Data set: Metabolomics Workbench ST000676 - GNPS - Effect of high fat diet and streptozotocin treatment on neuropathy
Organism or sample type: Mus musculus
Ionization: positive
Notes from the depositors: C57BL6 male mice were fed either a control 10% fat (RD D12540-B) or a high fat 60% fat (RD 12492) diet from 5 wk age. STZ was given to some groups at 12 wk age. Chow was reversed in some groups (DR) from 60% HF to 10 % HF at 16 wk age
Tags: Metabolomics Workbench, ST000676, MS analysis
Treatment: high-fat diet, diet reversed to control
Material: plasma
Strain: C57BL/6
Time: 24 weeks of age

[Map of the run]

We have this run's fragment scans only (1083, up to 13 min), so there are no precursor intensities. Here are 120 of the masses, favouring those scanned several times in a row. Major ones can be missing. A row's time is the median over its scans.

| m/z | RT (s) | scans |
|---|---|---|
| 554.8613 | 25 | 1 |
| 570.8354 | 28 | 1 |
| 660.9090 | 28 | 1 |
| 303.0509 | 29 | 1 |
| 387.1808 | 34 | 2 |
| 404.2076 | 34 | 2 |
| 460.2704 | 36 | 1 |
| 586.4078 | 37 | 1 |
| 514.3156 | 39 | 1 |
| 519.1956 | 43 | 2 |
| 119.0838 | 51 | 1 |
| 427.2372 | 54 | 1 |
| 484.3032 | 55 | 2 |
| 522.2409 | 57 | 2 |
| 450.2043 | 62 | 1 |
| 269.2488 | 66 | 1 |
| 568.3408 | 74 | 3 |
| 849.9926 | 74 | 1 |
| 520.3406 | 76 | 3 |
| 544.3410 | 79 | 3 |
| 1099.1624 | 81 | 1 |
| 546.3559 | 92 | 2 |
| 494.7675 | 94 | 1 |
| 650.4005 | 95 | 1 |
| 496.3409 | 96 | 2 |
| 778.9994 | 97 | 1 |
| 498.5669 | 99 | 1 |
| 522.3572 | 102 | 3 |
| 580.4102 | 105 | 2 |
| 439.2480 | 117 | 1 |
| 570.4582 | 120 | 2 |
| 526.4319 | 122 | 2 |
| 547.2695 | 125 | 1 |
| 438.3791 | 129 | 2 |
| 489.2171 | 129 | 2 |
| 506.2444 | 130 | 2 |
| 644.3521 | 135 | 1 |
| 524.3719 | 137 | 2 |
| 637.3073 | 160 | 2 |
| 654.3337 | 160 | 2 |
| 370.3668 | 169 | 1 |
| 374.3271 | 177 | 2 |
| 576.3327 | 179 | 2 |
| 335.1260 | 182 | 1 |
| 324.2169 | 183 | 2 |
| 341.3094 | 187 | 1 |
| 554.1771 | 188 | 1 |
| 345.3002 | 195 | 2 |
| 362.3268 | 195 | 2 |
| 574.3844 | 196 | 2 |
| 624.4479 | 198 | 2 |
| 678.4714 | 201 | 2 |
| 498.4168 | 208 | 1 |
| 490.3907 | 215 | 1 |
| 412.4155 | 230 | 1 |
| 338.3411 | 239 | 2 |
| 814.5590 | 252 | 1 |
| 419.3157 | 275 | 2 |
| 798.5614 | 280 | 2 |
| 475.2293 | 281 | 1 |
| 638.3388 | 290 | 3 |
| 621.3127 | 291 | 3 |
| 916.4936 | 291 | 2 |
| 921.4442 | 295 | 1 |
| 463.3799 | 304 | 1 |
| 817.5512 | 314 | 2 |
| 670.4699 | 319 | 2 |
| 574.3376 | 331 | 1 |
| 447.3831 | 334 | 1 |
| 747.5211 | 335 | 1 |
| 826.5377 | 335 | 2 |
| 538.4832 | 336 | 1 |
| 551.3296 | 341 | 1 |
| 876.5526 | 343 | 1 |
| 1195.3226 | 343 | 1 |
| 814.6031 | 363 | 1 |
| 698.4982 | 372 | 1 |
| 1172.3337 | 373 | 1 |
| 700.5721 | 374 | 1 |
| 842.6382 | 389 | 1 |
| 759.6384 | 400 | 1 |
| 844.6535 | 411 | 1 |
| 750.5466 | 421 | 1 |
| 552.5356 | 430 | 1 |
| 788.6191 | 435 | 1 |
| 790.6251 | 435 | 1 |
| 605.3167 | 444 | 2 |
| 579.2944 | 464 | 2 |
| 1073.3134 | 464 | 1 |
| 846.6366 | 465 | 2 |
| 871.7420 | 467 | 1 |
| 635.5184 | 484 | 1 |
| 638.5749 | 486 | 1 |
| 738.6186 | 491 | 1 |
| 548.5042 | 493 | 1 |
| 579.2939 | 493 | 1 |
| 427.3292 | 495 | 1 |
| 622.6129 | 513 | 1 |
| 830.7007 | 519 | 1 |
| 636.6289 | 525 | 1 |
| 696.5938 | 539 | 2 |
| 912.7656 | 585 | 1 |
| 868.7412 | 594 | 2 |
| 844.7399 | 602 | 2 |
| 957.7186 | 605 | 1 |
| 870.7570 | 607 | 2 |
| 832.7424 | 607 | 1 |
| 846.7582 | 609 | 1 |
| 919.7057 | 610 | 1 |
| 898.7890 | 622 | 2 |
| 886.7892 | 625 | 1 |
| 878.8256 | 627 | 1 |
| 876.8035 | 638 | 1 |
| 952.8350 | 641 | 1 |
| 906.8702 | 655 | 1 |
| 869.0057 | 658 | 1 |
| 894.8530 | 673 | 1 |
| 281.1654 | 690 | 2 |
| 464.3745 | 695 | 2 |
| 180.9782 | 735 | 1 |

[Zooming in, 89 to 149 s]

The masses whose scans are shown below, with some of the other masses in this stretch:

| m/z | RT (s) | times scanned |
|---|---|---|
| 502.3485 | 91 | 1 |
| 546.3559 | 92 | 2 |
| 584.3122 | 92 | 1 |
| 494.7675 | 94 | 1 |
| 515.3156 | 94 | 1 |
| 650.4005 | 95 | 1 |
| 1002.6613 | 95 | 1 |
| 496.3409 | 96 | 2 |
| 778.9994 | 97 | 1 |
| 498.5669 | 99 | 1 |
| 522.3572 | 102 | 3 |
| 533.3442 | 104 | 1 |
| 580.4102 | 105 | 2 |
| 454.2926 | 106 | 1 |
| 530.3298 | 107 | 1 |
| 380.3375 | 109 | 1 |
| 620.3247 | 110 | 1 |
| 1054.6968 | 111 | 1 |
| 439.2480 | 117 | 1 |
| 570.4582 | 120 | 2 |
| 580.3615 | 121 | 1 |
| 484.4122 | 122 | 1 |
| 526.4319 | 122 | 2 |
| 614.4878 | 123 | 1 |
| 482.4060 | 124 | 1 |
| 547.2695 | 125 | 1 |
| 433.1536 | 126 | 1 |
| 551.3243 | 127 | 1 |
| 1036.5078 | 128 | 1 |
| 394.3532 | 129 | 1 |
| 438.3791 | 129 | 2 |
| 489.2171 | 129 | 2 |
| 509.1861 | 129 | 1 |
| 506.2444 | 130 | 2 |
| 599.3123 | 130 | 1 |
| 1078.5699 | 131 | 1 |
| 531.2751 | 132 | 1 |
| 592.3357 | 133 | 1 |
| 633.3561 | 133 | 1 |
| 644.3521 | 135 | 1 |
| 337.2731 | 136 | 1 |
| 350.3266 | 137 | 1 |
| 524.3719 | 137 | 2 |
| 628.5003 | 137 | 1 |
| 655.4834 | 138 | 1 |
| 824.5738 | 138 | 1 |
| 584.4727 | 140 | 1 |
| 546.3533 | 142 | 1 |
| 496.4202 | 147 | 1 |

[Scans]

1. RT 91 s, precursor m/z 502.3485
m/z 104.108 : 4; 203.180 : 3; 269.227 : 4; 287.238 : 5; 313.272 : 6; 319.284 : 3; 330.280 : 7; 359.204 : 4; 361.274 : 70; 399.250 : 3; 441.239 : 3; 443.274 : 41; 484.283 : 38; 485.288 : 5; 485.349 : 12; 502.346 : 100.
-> Mass differences fit C3H9N to 443.274. Fragments with one fitting formula: 104.108 C5H14NO+.

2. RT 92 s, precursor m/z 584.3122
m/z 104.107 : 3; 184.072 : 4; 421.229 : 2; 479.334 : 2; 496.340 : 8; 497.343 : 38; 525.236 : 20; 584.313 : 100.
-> Mass differences fit C3H9N to 525.236. Ion formula probably C28H52KNO7P+. This ion alone may not settle the call.

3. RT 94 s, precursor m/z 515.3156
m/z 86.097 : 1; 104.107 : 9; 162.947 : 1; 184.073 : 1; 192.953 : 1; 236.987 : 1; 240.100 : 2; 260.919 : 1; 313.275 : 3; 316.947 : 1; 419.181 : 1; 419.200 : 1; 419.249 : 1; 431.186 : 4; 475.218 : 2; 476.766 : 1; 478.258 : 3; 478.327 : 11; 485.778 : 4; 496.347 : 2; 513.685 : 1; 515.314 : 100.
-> Fragments with one fitting formula: 104.107 C5H14NO+, 86.097 C5H12N+.

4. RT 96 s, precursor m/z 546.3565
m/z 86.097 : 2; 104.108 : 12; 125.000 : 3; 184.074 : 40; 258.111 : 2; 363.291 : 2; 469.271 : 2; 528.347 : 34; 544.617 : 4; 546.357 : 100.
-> [M+H]+ of LPC 20:3, C28H52NO7P (rule-based lipid annotation). Double-bond position and branching are not determined.

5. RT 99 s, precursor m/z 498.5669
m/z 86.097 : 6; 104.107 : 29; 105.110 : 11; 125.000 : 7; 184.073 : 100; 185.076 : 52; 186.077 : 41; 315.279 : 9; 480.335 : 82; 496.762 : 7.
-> Fragments with one fitting formula: 104.107 C5H14NO+, 86.097 C5H12N+.

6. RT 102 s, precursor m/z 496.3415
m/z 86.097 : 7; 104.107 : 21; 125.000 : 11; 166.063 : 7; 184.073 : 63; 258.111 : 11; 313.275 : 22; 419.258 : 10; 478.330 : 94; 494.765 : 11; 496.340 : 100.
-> Fragments are those of a lysophosphatidylcholine. Mass fits LPC 16:0, C24H50NO7P, as [M+H]+. Branching and the place of the chain on the backbone are not determined.

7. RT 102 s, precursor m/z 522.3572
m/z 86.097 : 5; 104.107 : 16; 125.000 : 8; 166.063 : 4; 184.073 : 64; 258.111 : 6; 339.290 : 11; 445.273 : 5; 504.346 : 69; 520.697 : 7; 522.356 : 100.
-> Fragments are those of a lysophosphatidylcholine. Mass fits LPC 18:1, C26H52NO7P, as [M+H]+.

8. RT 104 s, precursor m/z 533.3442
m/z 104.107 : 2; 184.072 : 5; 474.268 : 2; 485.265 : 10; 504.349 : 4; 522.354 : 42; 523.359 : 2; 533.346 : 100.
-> Ion formula probably C26H54KO8+. This ion alone may not settle the call.

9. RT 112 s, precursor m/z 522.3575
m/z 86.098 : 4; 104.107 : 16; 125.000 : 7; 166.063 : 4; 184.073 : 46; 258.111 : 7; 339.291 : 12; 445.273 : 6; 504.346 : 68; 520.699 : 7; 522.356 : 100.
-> [M+H]+ of LPC 18:1, C26H52NO7P (rule-based lipid annotation). Double-bond position and branching are not determined.

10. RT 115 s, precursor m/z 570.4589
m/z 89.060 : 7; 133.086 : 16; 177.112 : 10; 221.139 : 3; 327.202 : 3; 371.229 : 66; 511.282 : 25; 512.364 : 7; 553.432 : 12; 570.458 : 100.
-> Ion C29H64NO9+, likely [M+NH4]+ of C29H60O9; structure open. Estimated probability 0.95. Likely class: Organooxygen compounds.
Ranked candidates for C29H60O9 [M+NH4]+: CCCCCCCCCCCC(C)OCCOCCOCCOCCOCCOCCOCCOCCO: 23%; CCCCCCCCCCCCCOCCOCCOCCOCCOCCOCCOCCOCCO: 6%; CCCCCCC(CCCCCC)OCCOCCOCCOCCOCCOCCOCCOCCO (in silico): 3%; something else: 68%

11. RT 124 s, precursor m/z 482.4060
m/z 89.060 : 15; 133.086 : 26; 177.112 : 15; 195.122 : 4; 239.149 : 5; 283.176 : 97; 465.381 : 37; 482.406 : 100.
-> Ion C25H56NO7+, likely [M+NH4]+ of C25H52O7; structure open. Estimated probability 0.94. Likely class: Organooxygen compounds.
Ranked candidates for C25H52O7 [M+NH4]+: CCCCCCCCCCCCCOCCOCCOCCOCCOCCOCCO: 22%; CCCCCCCCCCCC(C)OCCOCCOCCOCCOCCOCCO (in silico): 10%; something else: 68%

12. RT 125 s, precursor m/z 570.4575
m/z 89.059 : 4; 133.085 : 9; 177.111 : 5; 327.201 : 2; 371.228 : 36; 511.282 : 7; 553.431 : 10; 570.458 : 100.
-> Ion C29H64NO9+, likely [M+NH4]+ of C29H60O9; structure open. Estimated probability 0.96. Likely class: Organooxygen compounds.
Ranked candidates for C29H60O9 [M+NH4]+: CCCCCCCCCCCC(C)OCCOCCOCCOCCOCCOCCOCCOCCO: 23%; CCCCCCCCCCCCCOCCOCCOCCOCCOCCOCCOCCOCCO: 6%; CCCCCCC(CCCCCC)OCCOCCOCCOCCOCCOCCOCCOCCO (in silico): 3%; something else: 68%

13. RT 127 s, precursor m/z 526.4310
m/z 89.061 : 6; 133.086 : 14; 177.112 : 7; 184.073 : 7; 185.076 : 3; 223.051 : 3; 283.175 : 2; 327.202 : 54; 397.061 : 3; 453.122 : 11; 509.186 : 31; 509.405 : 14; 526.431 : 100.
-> Ion C27H60NO8+, likely [M+NH4]+ of C27H56O8; structure open. Estimated probability 0.90. Likely class: Organooxygen compounds.

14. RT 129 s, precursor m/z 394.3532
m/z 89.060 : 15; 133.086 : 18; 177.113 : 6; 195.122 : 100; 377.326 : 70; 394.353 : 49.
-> Ion C21H48NO5+, likely [M+NH4]+ of C21H44O5; structure open. Estimated probability 0.95. Likely class: Organooxygen compounds.
Ranked candidates for C21H44O5 [M+NH4]+: 2-[2-[2-(2-tridecoxyethoxy)ethoxy]ethoxy]ethanol, CCCCCCCCCCCCCOCCOCCOCCOCCO: 26%; 2-[2-[2-[2-(11-methyldodecoxy)ethoxy]ethoxy]ethoxy]ethanol, CC(C)CCCCCCCCCCOCCOCCOCCOCCO: 3%; something else: 71%

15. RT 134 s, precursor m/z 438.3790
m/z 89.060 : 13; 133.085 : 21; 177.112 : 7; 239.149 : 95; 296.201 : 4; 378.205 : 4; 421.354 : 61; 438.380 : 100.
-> Ion C23H52NO6+, likely [M+NH4]+ of C23H48O6; structure open. Estimated probability 0.98. Likely class: Organooxygen compounds.
Ranked candidates for C23H48O6 [M+NH4]+: 2-[2-[2-[2-(2-tridecoxyethoxy)ethoxy]ethoxy]ethoxy]ethanol, CCCCCCCCCCCCCOCCOCCOCCOCCOCCO: 20%; CCCCCCCCCCCC(C)OCCOCCOCCOCCOCCO (in silico): 8%; CC(C)CC(C)CCCC(C)CCOCCOCCOCCOCCOCCO: 3%; something else: 69%

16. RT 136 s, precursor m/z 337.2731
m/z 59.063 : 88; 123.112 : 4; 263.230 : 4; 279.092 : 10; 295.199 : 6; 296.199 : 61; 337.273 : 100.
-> Ion formula probably C21H37O3+. Much of the strong signal is not assigned to this ion.

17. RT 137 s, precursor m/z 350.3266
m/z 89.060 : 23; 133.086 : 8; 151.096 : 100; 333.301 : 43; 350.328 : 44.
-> [M+NH4]+ of C19H40O4; a weak lead is 2-[2-(2-tridecoxyethoxy)ethoxy]ethanol, CCCCCCCCCCCCCOCCOCCOCCO or something close to it. Estimated probability 0.51. Likely class: Organooxygen compounds.

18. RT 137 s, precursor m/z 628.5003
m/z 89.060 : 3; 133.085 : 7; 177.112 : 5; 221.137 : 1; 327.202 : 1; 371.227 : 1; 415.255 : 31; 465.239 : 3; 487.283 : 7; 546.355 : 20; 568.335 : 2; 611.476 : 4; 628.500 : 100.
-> Mass differences fit NH3 to 611.476. Ion C32H70NO10+, likely [M+NH4]+ of C32H66O10; structure open. Estimated probability 0.85.
Ranked candidates for C32H66O10 [M+NH4]+: CCCCCCCCCCCCCCOCCOCCOCCOCCOCCOCCOCCOCCOCCO: 44%; CCCCCCCCCCCCC(C)OCCOCCOCCOCCOCCOCCOCCOCCOCCO (in silico): 3%; something else: 53%

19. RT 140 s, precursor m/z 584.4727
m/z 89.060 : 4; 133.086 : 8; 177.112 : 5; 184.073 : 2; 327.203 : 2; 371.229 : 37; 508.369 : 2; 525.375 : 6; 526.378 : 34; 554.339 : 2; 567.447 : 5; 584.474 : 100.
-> Mass differences fit NH3 to 567.447. [M+NH4]+ of C30H62O9; a weak lead is CCCCCCCCCCCCCCOCCOCCOCCOCCOCCOCCOCCOCCO or something close to it. Estimated probability 0.51.
Ranked candidates for C30H62O9 [M+NH4]+: CCCCCCCCCCCCCCOCCOCCOCCOCCOCCOCCOCCOCCO: 39%; CCCCCCCCCCCCC(C)OCCOCCOCCOCCOCCOCCOCCOCCO (in silico): 5%; something else: 56%

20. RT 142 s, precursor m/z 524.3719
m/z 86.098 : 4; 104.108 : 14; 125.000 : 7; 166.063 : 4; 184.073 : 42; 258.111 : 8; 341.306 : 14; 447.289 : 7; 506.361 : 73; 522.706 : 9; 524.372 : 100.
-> LPC 18:0, C26H54NO7P, [M+H]+; lysophosphatidylcholine by its class-specific fragments.

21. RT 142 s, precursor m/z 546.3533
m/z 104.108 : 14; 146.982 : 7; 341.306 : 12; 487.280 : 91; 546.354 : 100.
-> Lipid LPC 18:0 (C26H54NO7P, [M+Na]+), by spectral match. Compound class: lysophosphatidylcholine.

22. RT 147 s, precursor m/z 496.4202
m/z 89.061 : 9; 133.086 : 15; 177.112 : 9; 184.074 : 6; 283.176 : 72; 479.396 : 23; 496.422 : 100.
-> Ion C26H58NO7+, likely [M+NH4]+ of C26H54O7; structure open. Estimated probability 0.99. Likely class: Organooxygen compounds.

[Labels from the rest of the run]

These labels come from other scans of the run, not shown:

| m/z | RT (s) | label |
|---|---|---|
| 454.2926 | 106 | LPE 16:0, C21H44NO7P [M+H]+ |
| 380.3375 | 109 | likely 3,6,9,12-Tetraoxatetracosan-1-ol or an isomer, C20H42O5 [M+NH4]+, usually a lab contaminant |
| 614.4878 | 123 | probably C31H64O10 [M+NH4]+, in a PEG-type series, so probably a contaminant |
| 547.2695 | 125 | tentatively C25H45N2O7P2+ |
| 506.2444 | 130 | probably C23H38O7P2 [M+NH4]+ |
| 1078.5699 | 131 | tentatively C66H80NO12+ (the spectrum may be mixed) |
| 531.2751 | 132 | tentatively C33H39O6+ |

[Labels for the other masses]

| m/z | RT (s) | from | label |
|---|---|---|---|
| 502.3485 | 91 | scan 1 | no label |
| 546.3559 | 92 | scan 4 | LPC 20:3, C28H52NO7P [M+H]+ |
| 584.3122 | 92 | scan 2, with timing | probably [M+K]+ of the molecule that gives 546.3559 (LPC 20:3) |
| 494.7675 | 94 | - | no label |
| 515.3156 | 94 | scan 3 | no label |
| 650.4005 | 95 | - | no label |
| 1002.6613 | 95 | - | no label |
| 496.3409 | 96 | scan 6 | LPC 16:0, C24H50NO7P [M+H]+ |
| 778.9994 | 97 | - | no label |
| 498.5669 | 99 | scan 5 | no label |
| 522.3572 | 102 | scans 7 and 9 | LPC 18:1, C26H52NO7P [M+H]+ |
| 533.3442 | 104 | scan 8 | tentatively C26H54KO8+ |
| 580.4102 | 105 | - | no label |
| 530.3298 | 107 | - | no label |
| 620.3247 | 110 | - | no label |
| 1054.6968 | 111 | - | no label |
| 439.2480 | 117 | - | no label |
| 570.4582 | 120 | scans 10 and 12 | probably C29H60O9 [M+NH4]+, in a PEG-type series, so probably a contaminant |
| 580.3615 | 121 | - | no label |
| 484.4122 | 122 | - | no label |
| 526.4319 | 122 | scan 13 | probably C27H56O8 [M+NH4]+, in a PEG-type series, so probably a contaminant |
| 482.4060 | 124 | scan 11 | probably C25H52O7 [M+NH4]+, in a PEG-type series, so probably a contaminant |
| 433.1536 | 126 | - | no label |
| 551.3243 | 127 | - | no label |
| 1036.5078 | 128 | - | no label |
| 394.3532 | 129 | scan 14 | probably C21H44O5 [M+NH4]+, in a PEG-type series, so probably a contaminant |
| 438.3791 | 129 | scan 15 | probably C23H48O6 [M+NH4]+, in a PEG-type series, so probably a contaminant |
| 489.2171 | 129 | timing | probably [M+H]+ of the molecule that gives 506.2444 (C23H38O7P2) |
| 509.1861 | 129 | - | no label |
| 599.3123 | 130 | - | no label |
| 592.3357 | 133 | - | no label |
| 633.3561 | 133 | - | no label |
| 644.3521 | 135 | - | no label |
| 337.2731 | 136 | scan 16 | tentatively C21H37O3+ (the spectrum may be mixed) |
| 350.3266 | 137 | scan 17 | tentatively 2-[2-(2-tridecoxyethoxy)ethoxy]ethanol or an isomer, C19H40O4 [M+NH4]+, usually a lab contaminant |
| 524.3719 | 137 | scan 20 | LPC 18:0, C26H54NO7P [M+H]+ |
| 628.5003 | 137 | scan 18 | probably C32H66O10 [M+NH4]+, in a PEG-type series, so probably a contaminant |
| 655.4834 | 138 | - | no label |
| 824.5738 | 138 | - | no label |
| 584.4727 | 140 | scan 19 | tentatively CCCCCCCCCCCCCCOCCOCCOCCOCCOCCOCCOCCOCCO or an isomer, C30H62O9 [M+NH4]+, usually a lab contaminant |
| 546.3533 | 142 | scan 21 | putatively LPC 18:0, C26H54NO7P [M+Na]+ |
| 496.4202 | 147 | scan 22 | probably C26H54O7 [M+NH4]+, in a PEG-type series, so probably a contaminant |

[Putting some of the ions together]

- At 92 s, 2 masses probably come from one molecule, LPC 20:3 (C28H52NO7P): 546.3559 [M+H]+ and 584.3122 [M+K]+.
- At 130 s, 2 masses probably come from one molecule, C23H38O7P2: 506.2444 [M+NH4]+ and 489.2171 [M+H]+.